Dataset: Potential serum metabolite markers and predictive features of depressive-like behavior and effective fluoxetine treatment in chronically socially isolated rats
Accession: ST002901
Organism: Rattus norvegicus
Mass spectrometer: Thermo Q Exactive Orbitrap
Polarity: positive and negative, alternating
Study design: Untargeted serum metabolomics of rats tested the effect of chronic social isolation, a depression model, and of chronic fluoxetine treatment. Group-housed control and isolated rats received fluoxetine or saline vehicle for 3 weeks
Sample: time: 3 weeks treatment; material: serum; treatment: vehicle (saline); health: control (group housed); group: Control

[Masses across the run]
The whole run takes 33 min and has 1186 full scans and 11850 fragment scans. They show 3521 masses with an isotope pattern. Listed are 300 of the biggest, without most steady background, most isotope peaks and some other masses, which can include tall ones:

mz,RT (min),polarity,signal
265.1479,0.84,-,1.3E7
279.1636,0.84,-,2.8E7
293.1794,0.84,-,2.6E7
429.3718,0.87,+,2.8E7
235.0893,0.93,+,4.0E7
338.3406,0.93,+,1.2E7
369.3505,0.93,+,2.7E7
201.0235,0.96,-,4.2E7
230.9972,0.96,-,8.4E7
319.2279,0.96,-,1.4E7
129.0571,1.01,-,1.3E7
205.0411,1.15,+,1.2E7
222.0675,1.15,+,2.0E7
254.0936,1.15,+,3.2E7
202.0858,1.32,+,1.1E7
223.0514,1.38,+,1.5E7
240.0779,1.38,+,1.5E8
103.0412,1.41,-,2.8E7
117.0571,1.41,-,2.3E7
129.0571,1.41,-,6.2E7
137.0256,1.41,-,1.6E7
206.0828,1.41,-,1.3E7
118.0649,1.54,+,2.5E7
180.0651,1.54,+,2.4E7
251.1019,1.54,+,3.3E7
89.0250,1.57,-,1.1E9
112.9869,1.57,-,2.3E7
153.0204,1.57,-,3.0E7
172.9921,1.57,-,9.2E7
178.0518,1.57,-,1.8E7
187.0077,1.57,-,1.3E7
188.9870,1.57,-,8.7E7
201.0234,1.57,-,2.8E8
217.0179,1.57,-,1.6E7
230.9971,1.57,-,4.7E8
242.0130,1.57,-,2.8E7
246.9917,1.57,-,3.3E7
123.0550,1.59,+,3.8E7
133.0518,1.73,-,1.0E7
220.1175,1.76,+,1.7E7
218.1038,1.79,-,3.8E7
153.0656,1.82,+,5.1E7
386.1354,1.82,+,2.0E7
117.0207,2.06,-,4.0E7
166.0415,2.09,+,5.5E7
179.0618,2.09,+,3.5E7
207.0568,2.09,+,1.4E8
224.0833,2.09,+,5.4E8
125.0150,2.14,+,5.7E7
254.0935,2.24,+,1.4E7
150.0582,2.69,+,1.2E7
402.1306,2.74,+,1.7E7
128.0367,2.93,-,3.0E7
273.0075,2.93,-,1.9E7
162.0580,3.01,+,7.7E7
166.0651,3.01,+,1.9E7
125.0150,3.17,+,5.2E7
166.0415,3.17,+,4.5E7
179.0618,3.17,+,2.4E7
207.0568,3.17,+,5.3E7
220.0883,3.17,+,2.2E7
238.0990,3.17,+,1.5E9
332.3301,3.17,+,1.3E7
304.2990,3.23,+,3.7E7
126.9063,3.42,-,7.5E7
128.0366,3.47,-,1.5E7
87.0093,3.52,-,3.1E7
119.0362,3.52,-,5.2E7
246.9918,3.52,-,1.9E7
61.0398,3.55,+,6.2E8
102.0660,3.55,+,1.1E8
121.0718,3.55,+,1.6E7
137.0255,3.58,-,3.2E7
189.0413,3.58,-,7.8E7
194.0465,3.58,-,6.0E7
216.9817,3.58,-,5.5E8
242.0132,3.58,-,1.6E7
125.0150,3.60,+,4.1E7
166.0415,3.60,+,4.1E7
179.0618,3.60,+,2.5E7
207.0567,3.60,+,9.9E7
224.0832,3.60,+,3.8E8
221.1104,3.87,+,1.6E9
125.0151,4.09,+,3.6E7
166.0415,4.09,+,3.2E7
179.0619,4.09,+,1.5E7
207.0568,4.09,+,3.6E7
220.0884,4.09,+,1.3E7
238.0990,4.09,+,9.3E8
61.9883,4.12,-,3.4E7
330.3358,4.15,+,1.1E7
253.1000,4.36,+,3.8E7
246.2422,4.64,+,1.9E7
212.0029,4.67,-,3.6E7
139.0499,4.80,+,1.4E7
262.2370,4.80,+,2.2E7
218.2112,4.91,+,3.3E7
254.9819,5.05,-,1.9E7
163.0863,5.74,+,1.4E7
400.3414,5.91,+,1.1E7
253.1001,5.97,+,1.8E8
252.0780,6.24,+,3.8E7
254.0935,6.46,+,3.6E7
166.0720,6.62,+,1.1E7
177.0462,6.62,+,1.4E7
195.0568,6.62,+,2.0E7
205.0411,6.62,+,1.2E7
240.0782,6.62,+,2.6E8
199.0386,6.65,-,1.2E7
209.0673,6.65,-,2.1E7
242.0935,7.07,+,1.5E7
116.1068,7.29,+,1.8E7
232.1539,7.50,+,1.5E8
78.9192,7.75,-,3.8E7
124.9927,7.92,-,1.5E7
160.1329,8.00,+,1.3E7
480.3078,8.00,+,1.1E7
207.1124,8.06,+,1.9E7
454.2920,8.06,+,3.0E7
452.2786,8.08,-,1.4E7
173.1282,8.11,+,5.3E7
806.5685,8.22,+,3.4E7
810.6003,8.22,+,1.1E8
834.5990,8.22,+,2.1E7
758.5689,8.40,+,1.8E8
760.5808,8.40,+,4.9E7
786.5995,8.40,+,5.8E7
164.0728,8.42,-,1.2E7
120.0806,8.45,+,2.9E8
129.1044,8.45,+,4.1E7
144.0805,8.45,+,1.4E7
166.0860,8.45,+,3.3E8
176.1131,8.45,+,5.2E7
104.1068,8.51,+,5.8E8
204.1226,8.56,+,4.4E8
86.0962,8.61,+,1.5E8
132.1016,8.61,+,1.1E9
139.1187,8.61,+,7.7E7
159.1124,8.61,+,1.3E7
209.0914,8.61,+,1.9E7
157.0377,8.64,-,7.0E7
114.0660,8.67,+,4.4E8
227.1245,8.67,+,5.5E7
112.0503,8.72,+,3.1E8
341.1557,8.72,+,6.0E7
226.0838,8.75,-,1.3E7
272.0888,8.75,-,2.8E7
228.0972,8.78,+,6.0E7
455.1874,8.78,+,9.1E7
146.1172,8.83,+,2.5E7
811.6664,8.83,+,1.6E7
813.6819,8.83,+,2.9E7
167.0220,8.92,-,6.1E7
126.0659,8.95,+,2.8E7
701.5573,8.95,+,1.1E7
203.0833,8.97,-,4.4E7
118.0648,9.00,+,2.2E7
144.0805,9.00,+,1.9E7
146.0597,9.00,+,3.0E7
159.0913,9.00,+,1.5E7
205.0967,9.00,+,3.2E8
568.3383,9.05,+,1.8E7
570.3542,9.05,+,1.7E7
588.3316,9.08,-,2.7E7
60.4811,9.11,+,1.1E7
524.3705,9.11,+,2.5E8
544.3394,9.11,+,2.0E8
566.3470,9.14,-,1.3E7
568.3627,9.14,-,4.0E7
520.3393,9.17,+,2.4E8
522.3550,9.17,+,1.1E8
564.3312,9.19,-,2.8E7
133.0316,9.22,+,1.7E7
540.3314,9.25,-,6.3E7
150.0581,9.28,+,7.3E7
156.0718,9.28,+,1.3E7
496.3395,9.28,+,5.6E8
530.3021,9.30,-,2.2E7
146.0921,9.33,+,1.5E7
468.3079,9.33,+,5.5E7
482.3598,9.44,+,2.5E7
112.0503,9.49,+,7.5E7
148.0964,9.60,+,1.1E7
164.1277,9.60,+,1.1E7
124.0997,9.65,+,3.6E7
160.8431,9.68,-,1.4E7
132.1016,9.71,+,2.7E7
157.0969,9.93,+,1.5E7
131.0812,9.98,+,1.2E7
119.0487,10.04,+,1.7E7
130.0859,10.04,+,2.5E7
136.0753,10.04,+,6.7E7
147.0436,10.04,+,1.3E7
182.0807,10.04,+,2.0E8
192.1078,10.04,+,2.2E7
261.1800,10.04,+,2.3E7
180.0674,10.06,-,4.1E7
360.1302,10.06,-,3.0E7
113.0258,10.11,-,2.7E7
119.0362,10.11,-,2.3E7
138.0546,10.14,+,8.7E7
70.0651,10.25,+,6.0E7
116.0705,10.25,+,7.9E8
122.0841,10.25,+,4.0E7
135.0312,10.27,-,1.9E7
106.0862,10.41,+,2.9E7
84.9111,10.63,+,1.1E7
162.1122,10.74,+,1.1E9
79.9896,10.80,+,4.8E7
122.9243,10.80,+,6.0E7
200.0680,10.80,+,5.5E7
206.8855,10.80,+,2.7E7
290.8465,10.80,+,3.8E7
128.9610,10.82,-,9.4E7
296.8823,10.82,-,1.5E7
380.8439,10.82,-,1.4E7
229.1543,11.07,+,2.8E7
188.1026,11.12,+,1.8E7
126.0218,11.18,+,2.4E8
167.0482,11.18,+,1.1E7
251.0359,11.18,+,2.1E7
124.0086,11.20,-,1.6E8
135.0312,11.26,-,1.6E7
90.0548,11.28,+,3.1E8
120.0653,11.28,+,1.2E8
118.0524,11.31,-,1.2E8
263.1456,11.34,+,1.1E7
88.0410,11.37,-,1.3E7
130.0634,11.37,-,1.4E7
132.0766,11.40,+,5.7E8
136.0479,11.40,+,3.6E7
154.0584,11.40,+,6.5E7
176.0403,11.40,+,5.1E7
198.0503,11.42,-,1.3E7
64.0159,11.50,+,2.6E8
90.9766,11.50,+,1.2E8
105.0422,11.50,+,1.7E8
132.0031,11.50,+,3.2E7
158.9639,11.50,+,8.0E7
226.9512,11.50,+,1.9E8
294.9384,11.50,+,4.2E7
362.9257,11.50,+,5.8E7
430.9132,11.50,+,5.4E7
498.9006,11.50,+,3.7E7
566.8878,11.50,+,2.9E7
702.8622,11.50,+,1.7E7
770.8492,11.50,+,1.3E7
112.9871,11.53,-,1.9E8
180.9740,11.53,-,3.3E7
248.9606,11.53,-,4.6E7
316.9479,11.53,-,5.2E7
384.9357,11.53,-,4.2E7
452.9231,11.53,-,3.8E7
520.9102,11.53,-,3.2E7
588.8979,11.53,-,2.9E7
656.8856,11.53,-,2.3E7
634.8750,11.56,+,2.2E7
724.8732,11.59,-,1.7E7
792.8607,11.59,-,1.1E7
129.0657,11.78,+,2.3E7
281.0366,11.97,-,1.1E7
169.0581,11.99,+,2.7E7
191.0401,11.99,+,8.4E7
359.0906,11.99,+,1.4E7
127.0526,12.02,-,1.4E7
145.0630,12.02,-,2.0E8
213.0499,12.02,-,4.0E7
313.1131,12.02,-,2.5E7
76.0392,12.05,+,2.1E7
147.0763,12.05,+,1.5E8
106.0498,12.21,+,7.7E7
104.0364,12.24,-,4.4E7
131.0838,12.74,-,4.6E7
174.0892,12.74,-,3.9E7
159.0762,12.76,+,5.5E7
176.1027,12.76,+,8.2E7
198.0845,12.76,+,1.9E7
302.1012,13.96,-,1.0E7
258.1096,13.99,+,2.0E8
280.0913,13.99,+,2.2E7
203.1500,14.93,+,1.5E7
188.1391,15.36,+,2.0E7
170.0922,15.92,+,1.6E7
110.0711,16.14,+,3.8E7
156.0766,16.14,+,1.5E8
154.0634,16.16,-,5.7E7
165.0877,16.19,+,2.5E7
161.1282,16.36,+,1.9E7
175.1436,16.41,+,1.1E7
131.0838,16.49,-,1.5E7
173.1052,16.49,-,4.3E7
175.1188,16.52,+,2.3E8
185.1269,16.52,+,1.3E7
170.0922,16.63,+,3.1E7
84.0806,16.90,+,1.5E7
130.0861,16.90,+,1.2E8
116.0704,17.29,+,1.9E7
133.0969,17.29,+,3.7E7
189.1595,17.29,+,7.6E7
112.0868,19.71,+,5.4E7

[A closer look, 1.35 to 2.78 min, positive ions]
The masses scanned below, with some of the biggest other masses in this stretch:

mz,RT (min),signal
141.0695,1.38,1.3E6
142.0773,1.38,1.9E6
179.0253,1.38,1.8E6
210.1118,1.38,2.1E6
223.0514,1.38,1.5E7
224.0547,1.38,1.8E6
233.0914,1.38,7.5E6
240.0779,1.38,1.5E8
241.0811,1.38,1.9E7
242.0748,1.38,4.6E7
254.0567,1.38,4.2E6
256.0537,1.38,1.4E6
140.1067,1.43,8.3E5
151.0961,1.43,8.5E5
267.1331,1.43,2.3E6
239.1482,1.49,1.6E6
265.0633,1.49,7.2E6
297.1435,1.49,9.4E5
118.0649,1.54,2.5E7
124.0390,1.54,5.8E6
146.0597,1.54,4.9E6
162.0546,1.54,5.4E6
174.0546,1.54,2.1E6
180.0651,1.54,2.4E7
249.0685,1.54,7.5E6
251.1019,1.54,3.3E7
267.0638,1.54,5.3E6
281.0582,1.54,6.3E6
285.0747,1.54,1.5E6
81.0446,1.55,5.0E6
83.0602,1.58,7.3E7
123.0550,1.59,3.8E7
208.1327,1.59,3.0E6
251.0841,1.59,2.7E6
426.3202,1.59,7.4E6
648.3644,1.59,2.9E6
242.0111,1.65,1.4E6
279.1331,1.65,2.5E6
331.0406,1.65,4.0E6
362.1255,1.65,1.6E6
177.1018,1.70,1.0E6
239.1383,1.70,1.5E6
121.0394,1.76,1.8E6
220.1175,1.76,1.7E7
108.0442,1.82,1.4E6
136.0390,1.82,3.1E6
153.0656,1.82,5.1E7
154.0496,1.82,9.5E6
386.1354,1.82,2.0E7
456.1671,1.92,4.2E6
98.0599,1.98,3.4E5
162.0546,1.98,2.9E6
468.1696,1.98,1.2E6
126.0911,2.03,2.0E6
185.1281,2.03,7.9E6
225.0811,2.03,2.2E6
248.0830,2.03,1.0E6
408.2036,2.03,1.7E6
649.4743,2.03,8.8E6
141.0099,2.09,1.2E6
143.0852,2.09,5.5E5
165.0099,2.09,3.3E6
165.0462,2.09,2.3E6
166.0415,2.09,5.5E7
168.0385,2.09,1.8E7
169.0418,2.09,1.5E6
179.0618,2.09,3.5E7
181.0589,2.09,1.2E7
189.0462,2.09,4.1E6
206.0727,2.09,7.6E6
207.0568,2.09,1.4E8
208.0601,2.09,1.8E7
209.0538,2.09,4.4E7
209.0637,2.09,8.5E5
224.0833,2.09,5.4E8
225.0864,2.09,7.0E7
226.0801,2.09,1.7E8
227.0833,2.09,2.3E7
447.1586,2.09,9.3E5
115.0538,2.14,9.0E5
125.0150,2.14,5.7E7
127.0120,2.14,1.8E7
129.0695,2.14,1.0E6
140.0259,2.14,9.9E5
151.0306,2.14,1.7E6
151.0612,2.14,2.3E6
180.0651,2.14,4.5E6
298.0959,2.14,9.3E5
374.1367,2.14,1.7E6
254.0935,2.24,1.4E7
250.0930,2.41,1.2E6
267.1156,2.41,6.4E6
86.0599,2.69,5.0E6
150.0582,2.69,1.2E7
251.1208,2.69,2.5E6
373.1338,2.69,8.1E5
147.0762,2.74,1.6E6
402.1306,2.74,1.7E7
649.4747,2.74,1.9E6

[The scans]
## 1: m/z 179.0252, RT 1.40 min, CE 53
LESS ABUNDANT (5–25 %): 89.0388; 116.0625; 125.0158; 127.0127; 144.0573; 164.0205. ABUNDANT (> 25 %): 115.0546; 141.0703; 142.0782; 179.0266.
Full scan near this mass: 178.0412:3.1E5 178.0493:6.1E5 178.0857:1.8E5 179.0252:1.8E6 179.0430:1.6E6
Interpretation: Ion formula probably C10H8ClO+. The call may need more than this one scan.
Peaks:
- 89.0388 = C7H5+ (C3H3ClO lost)
- 115.0546 = C9H7+ (CHClO lost)
- 116.0625 = C9H8+•
- 125.0158 = C7H6Cl+ (C3H2O lost)
- 144.0573 = C10H8O+•
- 179.0266 = C10H8ClO+ (precursor)

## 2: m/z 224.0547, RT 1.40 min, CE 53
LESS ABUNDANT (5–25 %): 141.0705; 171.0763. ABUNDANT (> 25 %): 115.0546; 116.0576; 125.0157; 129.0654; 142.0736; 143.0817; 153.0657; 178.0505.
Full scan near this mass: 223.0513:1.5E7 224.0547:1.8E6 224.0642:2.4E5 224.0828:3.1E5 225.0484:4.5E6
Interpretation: Composition C12H12ClO2+; not identified further. What was isolated is the M+1 isotope of that ion.

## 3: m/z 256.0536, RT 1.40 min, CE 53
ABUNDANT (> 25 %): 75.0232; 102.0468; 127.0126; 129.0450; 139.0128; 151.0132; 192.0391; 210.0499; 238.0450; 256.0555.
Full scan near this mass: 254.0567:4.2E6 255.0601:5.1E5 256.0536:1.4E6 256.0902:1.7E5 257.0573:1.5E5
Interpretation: Neutral losses: H2O to 238.0450, CH2O2 to 210.0499, CH2O2 + H2O to 192.0391, C5H7NO3 to 127.0126.

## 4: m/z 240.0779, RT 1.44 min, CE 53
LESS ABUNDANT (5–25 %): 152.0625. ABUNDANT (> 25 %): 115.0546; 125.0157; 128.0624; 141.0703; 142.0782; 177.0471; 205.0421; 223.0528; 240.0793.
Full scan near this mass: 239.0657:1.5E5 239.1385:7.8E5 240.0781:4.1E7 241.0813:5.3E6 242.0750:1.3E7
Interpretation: [M+H]+ of C12H14ClNO2; best candidate, uncertain: Hydroxynorketamine, NC1(c2ccccc2Cl)CCCC(O)C1=O. Class: Benzene and substituted derivatives.
Peaks:
- 115.0546 = C9H7+
- 125.0157 = C7H6Cl+
- 128.0624 = C10H8+•
- 141.0703 = C11H9+
- 142.0782 = C11H10+•
- 152.0625 = C12H8+•
- 177.0471 = C11H10Cl+ (CH5NO2 lost)
- 205.0421 = C12H10ClO+ (H2O + NH3 lost)
- 223.0528 = C12H12ClO2+ (NH3 lost)
- 240.0793 = C12H15ClNO2+ (precursor)
Ranked candidates for C12H14ClNO2 [M+H]+:
- 0.64 Hydroxynorketamine, NC1(c2ccccc2Cl)CCCC(O)C1=O
- 0.07 2-amino-2-(2-chlorophenyl)-5-hydroxycyclohexan-1-one, NC1(c2ccccc2Cl)CCC(O)CC1=O
- 0.29 something else

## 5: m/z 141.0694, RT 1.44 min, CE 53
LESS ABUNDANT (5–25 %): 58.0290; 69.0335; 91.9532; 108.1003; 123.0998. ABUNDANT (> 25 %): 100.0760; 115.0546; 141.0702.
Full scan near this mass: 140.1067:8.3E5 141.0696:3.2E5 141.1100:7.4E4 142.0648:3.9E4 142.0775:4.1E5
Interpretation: Composition C11H9+; not identified further. May be an in-source fragment. Some main peaks are unassigned, so the spectrum may be mixed.

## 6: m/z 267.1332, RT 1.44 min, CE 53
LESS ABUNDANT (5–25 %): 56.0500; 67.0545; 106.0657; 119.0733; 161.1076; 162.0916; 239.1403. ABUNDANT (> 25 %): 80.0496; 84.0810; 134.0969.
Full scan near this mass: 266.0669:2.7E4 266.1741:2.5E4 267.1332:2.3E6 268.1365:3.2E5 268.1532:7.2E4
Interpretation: C13H19N2O4+; most likely C13H18N2O4 as [M+H]+. No structure assigned. Class: Carboxylic acids and derivatives.
Peaks:
- 56.0500 = C3H6N+
- 67.0545 = C5H7+
- 80.0496 = C5H6N+
- 84.0810 = C5H10N+
- 106.0657 = C7H8N+
- 134.0969 = C9H12N+
- 161.1076 = C10H13N2+
- 162.0916 = C10H12NO+
- 239.1403 = C12H19N2O3+ (CO lost)
Ranked candidates for C13H18N2O4 [M+H]+:
- 0.22 CC(=O)NC(CCCCn1cccc1C=O)C(=O)O (in silico)
- 0.78 something else

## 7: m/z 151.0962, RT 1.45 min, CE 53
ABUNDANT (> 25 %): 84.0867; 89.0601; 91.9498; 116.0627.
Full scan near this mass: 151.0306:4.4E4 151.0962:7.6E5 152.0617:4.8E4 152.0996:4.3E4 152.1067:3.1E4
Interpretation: C6H15O4+; most likely C6H14O4 as [M+H]+. No structure assigned.

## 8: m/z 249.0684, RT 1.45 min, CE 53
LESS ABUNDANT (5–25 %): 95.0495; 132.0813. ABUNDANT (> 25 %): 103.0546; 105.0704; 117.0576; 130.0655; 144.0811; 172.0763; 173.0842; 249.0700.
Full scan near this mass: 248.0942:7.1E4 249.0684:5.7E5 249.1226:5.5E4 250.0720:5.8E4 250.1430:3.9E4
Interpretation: C12H13N2O2S+; most likely C12H12N2O2S as [M+H]+. No structure assigned. This scan alone may not settle the call.
Peaks:
- 95.0495 = C6H7O+
- 103.0546 = C8H7+
- 105.0704 = C8H9+
- 117.0576 = C8H7N+•
- 130.0655 = C9H8N+
- 132.0813 = C9H10N+
- 144.0811 = C10H10N+
- 172.0763 = C11H10NO+ (CH3NOS lost)
- 173.0842 = C11H11NO+•
- 249.0700 = C12H13N2O2S+ (precursor)

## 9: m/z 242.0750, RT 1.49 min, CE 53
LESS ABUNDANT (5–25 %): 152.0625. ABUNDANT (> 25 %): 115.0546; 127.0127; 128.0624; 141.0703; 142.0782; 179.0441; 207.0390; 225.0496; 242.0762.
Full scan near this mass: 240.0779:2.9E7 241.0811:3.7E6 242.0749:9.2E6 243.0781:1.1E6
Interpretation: [M+H]+ of C12H14ClNO2; best candidate, uncertain: Hydroxynorketamine, NC1(c2ccccc2Cl)CCCC(O)C1=O. What was isolated is the M+2 isotope of that ion.

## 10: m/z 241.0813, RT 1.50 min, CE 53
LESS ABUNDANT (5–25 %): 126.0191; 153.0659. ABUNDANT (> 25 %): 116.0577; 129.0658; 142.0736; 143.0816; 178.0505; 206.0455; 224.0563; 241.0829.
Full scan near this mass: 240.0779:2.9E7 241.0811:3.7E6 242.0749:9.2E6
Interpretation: Composition C12H15ClNO2+; not identified further. What was isolated is the M+1 isotope of that ion.

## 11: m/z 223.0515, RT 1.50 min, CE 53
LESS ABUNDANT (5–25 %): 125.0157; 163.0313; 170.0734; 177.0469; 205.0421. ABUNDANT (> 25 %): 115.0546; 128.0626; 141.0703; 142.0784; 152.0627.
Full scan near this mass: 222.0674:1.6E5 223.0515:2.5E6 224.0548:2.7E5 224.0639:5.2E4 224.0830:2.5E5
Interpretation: Comes out with scan 4, and together they fit one molecule, C12H14ClNO2, as [M+H]+ there and [M+H-NH3]+ here. That would make the ion C12H12ClO2+.
Peaks:
- 115.0546 = C9H7+
- 125.0157 = C7H6Cl+ (C5H6O2 lost)
- 128.0626 = C10H8+•
- 141.0703 = C11H9+ (CH3ClO2 lost)
- 142.0784 = C11H10+•
- 152.0627 = C12H8+•
- 163.0313 = C10H8Cl+ (C2H4O2 lost)
- 170.0734 = C12H10O+•
- 177.0469 = C11H10Cl+ (CH2O2 lost)
- 205.0421 = C12H10ClO+ (H2O lost)

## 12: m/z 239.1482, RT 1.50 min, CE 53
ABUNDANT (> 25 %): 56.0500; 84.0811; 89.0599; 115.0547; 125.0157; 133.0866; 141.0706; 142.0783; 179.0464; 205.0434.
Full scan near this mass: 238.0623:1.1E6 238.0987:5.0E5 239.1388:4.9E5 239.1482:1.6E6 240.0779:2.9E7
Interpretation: Unassigned.

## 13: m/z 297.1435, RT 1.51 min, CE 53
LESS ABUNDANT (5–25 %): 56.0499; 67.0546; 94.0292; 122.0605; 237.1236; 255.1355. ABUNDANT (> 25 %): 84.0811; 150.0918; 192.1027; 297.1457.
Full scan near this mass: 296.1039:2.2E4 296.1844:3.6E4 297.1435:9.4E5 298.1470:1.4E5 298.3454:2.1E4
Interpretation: C14H21N2O5+; most likely C14H20N2O5 as [M+H]+. No structure assigned. This scan alone may not settle the call.
Peaks:
- 56.0499 = C3H6N+
- 67.0546 = C5H7+
- 84.0811 = C5H10N+
- 94.0292 = C5H4NO+
- 122.0605 = C7H8NO+
- 150.0918 = C9H12NO+
- 192.1027 = C11H14NO2+
- 237.1236 = C12H17N2O3+ (C2H4O2 lost)
- 255.1355 = C12H19N2O4+ (C2H2O lost)
- 297.1457 = C14H21N2O5+ (precursor)

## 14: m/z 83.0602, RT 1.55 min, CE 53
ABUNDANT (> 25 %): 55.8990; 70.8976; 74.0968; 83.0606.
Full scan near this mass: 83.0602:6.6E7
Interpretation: Ion formula probably C4H7N2+. Some main peaks are unassigned, so the spectrum may be mixed.

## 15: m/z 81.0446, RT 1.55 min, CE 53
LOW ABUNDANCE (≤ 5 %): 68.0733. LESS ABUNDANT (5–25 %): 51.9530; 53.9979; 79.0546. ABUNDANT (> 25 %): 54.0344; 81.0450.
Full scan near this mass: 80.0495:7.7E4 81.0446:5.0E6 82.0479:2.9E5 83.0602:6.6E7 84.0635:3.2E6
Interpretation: C4H5N2+; most likely C4H4N2 as [M+H]+. No structure assigned. This scan alone may not settle the call.
Peaks:
- 54.0344 = C3H4N+ (HCN lost)
- 81.0450 = C4H5N2+ (precursor)

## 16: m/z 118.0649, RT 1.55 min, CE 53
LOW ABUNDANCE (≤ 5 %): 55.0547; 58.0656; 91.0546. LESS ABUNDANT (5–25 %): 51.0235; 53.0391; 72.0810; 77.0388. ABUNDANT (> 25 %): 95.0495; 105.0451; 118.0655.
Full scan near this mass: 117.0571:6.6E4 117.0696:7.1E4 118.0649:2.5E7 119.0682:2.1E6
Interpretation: Composition C8H8N+; not identified further. May be an in-source fragment.

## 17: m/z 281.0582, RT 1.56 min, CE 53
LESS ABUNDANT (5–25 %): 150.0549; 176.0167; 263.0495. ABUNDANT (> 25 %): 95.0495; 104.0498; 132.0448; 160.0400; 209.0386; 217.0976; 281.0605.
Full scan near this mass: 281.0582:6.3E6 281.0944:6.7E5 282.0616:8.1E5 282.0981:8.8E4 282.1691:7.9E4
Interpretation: C12H13N2O4S+ fits the precursor's mass; [M+H]+ of C12H12N2O4S. Structure not assigned.
Peaks:
- 95.0495 = C6H7O+
- 104.0498 = C7H6N+
- 132.0448 = C8H6NO+
- 150.0549 = C8H8NO2+
- 160.0400 = C9H6NO2+
- 176.0167 = C9H6NOS+
- 209.0386 = C9H9N2O2S+ (C3H4O2 lost)
- 217.0976 = C12H13N2O2+ (O2S lost)
- 263.0495 = C12H11N2O3S+ (H2O lost)
- 281.0605 = C12H13N2O4S+ (precursor)

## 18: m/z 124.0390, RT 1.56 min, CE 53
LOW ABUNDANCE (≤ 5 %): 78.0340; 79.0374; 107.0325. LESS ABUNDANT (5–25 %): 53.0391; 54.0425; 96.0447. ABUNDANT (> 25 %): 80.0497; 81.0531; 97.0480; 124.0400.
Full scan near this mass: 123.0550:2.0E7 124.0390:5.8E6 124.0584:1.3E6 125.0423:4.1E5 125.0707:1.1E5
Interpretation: Composition C6H6NO2+; not identified further.

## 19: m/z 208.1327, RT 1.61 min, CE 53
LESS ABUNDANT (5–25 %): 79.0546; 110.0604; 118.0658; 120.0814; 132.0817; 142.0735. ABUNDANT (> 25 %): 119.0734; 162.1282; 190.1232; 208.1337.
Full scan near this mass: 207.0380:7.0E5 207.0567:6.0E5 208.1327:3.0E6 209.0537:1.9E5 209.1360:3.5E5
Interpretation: Composition C12H18NO2+; not identified further.
Peaks:
- 79.0546 = C6H7+
- 110.0604 = C6H8NO+ (C6H10O lost)
- 118.0658 = C8H8N+ (C4H10O2 lost)
- 119.0734 = C8H9N+•
- 120.0814 = C8H10N+ (C4H8O2 lost)
- 132.0817 = C9H10N+ (C3H8O2 lost)
- 162.1282 = C11H16N+ (CH2O2 lost)
- 190.1232 = C12H16NO+ (H2O lost)
- 208.1337 = C12H18NO2+ (precursor)

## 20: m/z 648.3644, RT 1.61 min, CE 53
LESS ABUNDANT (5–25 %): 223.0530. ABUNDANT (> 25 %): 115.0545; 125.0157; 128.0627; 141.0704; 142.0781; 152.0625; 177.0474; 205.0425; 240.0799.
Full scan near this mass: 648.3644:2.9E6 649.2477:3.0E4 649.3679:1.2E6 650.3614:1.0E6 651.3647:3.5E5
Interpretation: Unassigned.

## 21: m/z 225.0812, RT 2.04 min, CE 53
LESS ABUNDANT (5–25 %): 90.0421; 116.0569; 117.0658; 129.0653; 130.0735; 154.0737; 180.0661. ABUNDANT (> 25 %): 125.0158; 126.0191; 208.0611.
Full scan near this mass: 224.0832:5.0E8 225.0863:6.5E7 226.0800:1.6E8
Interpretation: No annotation. The spectrum may be mixed.

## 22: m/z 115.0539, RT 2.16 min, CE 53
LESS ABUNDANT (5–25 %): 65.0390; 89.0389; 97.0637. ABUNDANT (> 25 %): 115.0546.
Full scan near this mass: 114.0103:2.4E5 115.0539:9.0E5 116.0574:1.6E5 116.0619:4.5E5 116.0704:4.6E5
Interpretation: Composition C9H7+; not identified further. May be an in-source fragment.
Peaks:
- 65.0390 = C5H5+ (C4H2 lost)
- 89.0389 = C7H5+ (C2H2 lost)
- 115.0546 = C9H7+ (precursor)

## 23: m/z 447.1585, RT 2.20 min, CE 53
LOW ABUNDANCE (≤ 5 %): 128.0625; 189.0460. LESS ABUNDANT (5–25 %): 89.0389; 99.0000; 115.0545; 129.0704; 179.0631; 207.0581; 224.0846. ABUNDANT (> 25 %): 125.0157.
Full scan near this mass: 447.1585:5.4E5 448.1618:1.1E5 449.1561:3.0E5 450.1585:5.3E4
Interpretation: Composition C24H29Cl2N2O2+; not identified further.
Peaks:
- 89.0389 = C7H5+
- 99.0000 = C5H4Cl+
- 115.0545 = C9H7+
- 125.0157 = C7H6Cl+
- 129.0704 = C10H9+
- 179.0631 = C11H12Cl+
- 207.0581 = C12H12ClO+
- 224.0846 = C12H15ClNO+

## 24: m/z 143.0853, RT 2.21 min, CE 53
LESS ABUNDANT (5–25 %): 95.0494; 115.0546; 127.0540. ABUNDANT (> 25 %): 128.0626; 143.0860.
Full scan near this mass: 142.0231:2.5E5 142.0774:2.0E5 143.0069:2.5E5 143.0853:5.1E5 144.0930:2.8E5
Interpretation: Composition C11H11+; not identified further.
Peaks:
- 115.0546 = C9H7+ (C2H4 lost)
- 127.0540 = C10H7+ (CH4 lost)
- 128.0626 = C10H8+•
- 143.0860 = C11H11+ (precursor)

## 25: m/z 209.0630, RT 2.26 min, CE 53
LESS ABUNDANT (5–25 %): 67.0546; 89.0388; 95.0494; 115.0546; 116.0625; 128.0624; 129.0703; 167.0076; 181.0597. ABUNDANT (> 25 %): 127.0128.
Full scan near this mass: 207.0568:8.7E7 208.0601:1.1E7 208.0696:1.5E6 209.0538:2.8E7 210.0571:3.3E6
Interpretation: Unknown. The spectrum may be mixed.

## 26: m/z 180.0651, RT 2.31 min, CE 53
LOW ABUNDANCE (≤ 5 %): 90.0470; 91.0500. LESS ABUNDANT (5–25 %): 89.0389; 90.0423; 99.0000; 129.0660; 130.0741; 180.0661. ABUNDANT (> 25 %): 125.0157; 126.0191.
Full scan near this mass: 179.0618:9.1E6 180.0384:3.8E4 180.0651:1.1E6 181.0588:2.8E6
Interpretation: Composition C11H12Cl+; not identified further. What was isolated is the M+1 isotope of that ion.

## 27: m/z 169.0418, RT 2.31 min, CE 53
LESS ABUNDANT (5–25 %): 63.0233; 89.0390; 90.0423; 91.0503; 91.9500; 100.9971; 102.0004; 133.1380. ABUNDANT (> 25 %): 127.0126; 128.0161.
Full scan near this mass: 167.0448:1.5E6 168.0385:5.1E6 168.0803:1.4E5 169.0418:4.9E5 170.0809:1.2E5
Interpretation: No annotation.

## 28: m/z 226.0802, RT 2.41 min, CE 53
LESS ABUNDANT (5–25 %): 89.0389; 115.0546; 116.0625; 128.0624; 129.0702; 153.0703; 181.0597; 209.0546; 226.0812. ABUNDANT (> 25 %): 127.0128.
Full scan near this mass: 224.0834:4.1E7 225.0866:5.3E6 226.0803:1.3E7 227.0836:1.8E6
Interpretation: Composition C12H15ClNO+; not identified further. What was isolated is the M+2 isotope of that ion.

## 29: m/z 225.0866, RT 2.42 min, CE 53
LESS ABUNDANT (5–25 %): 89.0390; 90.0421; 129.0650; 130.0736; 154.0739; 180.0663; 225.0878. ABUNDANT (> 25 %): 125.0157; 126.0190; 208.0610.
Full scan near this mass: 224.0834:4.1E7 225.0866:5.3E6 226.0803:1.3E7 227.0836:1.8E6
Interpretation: Composition C12H15ClNO+; not identified further. What was isolated is the M+1 isotope of that ion.

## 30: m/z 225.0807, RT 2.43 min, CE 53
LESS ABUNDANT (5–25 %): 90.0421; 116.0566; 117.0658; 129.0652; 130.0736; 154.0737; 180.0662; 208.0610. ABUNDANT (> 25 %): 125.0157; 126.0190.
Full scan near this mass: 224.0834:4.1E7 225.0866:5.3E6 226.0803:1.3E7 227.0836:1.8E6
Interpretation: Unknown. The spectrum may be mixed.

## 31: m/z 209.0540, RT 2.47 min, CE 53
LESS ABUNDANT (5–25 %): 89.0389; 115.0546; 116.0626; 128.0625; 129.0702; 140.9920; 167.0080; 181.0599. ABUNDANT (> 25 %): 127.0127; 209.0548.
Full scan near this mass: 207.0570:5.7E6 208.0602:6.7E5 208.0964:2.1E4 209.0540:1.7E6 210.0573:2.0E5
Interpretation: Composition C12H12ClO+; not identified further. What was isolated is the M+2 isotope of that ion.

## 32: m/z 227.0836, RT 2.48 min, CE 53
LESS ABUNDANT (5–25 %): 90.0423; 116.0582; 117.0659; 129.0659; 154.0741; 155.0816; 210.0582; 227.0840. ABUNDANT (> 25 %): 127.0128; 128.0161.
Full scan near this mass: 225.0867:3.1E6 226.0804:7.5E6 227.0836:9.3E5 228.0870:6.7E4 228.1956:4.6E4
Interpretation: Likely iron adduct ion: FeC9H19N2O+. This scan alone may not settle the call.

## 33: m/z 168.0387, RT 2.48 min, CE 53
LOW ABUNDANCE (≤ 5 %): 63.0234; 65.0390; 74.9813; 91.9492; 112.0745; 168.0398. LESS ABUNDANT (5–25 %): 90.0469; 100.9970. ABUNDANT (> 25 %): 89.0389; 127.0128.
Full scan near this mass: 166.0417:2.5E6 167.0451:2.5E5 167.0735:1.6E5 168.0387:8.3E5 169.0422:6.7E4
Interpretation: Composition C9H9ClN+; not identified further. What was isolated is the M+2 isotope of that ion.

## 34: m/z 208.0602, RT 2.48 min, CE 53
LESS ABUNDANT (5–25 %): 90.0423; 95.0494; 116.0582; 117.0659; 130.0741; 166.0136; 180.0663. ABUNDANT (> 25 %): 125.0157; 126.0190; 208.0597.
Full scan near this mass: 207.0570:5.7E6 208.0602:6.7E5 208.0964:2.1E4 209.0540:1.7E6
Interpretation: Composition C12H12ClO+; not identified further. What was isolated is the M+1 isotope of that ion.

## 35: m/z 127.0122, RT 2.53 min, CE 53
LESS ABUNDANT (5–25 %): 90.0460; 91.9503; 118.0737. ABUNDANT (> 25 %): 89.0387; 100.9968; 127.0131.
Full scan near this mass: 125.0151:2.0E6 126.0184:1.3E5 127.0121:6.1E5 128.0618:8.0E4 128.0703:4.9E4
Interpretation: Composition C7H6Cl+; not identified further. What was isolated is the M+2 isotope of that ion.

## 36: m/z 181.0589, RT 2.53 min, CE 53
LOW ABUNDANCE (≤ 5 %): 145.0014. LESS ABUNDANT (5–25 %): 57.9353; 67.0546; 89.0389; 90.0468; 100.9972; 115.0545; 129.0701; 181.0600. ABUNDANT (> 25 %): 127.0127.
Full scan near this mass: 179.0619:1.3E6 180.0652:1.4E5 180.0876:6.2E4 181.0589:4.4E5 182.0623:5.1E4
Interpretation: Composition C11H12Cl+; not identified further. What was isolated is the M+2 isotope of that ion.

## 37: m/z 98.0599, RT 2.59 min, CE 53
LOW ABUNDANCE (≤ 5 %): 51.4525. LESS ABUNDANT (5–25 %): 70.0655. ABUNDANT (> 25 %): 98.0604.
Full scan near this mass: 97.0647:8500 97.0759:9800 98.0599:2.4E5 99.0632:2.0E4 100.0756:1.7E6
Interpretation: Composition C5H8NO+; not identified further. This scan alone may not settle the call.
Peaks:
- 70.0655 = C4H8N+ (CO lost)
- 98.0604 = C5H8NO+ (precursor)
Ranked candidates for C5H7NO [M+H]+:
- 0.42 2,4-Dimethyloxazole, Cc1coc(C)n1
- 0.58 something else

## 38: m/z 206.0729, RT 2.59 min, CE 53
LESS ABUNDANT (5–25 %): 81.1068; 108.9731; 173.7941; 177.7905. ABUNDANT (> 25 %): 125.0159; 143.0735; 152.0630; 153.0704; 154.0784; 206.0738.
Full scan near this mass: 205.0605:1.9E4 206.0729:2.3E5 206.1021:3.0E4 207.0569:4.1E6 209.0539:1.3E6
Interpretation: Composition C12H13ClN+; not identified further. This ion alone may not settle the call. Some main peaks are unassigned, so the spectrum may be mixed.

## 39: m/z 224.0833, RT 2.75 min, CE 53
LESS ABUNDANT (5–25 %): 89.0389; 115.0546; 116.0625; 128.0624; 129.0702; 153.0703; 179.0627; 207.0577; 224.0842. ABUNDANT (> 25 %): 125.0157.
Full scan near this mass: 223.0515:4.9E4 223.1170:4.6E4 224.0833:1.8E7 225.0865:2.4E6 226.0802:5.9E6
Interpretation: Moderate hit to Norketamine, NC1(c2ccccc2Cl)CCCCC1=O; C12H14ClNO as [M+H]+. The formula is firmer than the structure.
Peaks:
- 115.0546 = C9H7+
- 125.0157 = C7H6Cl+ (C5H9NO lost)
- 129.0702 = C10H9+ (C2H6ClNO lost)
- 179.0627 = C11H12Cl+ (CH3NO lost)
- 207.0577 = C12H12ClO+ (NH3 lost)
- 224.0842 = C12H15ClNO+ (precursor)

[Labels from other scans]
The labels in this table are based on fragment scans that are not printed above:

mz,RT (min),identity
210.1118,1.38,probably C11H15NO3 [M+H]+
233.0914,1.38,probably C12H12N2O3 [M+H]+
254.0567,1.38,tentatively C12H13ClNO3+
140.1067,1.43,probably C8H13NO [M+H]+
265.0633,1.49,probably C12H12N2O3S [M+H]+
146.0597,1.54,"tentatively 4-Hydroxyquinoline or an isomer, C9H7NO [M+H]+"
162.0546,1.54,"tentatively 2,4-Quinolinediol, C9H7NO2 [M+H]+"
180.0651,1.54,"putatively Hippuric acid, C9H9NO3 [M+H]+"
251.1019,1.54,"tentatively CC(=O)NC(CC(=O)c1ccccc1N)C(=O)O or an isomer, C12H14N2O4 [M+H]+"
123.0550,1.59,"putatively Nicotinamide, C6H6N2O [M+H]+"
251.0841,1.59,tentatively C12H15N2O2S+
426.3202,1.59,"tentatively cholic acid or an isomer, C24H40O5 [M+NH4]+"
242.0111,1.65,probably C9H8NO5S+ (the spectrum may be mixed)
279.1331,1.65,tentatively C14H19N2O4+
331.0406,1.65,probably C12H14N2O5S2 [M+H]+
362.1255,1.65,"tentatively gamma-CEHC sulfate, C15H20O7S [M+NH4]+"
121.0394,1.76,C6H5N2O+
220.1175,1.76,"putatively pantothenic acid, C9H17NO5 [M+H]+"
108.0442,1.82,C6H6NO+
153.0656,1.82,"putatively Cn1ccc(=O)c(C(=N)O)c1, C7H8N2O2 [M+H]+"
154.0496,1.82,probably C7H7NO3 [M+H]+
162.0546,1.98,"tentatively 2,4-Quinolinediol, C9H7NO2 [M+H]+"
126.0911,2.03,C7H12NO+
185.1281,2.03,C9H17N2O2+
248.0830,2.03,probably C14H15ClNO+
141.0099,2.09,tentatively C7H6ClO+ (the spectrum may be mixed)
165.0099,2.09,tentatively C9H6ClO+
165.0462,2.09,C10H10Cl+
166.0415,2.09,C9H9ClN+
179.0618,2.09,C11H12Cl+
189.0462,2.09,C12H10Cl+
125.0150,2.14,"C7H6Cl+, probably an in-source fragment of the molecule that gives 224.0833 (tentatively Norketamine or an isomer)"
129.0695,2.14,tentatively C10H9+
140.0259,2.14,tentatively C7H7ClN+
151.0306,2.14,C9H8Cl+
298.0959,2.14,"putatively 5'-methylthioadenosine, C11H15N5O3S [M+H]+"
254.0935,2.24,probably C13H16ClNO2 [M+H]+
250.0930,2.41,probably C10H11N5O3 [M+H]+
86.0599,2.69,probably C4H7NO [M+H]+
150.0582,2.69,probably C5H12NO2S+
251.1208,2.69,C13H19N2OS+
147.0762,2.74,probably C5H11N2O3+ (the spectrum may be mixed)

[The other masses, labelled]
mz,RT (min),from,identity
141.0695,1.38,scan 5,probably C11H9+ (the spectrum may be mixed)
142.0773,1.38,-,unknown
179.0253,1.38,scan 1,tentatively C10H8ClO+
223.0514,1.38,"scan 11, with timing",probably [M+H-NH3]+ of the molecule that gives 240.0779 (tentatively Hydroxynorketamine)
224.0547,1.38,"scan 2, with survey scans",probably an isotope peak of 223.0514
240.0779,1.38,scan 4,"tentatively Hydroxynorketamine, C12H14ClNO2 [M+H]+"
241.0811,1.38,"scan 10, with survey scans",probably an isotope peak of 240.0779
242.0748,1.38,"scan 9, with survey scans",probably an isotope peak of 240.0779
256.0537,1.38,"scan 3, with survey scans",probably an isotope peak of 254.0567
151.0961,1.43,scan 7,probably C6H14O4 [M+H]+
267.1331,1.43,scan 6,probably C13H18N2O4 [M+H]+
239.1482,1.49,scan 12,unknown
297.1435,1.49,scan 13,probably C14H20N2O5 [M+H]+
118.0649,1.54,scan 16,probably C8H8N+
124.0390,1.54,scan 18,probably C6H6NO2+
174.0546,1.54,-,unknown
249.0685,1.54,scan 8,probably C12H12N2O2S [M+H]+
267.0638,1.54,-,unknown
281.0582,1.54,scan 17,probably C12H12N2O4S [M+H]+
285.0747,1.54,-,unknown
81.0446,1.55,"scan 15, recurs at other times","probably C4H4N2 [M+H]+ (perhaps background, or a peak's tail)"
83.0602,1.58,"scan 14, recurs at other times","tentatively C4H7N2+ (the spectrum may be mixed) (perhaps background, or a peak's tail)"
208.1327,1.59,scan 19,C12H18NO2+
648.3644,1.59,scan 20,unknown
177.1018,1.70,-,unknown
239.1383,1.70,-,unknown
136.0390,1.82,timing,probably [M+H-NH3]+ of the molecule that gives 153.0656 (putatively Cn1ccc(=O)c(C(=N)O)c1)
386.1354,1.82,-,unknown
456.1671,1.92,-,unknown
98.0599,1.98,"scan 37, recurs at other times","probably C5H8NO+ (perhaps background, or a peak's tail)"
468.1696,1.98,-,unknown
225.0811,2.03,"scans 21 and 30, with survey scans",probably an isotope peak of 224.0833
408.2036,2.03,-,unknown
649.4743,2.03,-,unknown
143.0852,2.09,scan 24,C11H11+
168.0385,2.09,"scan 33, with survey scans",probably an isotope peak of 166.0415
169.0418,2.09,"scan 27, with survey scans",probably an isotope peak of 166.0415
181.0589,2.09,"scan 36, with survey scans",probably an isotope peak of 179.0618
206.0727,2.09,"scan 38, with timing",probably [M+H-H2O]+ of the molecule that gives 224.0833 (tentatively Norketamine or an isomer)
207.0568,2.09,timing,probably [M+H-NH3]+ of the molecule that gives 224.0833 (tentatively Norketamine or an isomer)
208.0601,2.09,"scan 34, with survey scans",probably an isotope peak of 207.0568
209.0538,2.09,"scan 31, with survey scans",probably an isotope peak of 207.0568
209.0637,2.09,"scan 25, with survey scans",probably an isotope peak of 207.0568
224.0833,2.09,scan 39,"tentatively Norketamine or an isomer, C12H14ClNO [M+H]+"
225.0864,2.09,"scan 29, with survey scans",probably an isotope peak of 224.0833
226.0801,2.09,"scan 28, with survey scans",probably an isotope peak of 224.0833
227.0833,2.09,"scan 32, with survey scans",probably an isotope peak of 224.0833
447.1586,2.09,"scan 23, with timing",probably [2M+H]+ of the molecule that gives 224.0833 (tentatively Norketamine or an isomer)
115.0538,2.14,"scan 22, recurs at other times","C9H7+ (perhaps background, or a peak's tail)"
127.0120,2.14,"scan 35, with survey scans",probably an isotope peak of 125.0150
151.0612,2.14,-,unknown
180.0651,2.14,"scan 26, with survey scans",probably an isotope peak of 179.0618
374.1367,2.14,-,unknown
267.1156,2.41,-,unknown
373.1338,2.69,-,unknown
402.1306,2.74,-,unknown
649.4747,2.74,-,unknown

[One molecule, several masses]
- At 1.38 min, 2 masses probably come from one molecule, tentatively Hydroxynorketamine (C12H14ClNO2): 240.0779 [M+H]+ and 223.0514 [M+H-NH3]+.
- At 1.82 min, 2 masses probably come from one molecule, putatively Cn1ccc(=O)c(C(=N)O)c1 (C7H8N2O2): 153.0656 [M+H]+ and 136.0390 [M+H-NH3]+.
- At 2.09 min, 5 masses probably come from one molecule, tentatively Norketamine or an isomer (C12H14ClNO): 224.0833 [M+H]+, 206.0727 [M+H-H2O]+, 447.1586 [2M+H]+, 207.0568 [M+H-NH3]+ and 125.0150 fragment.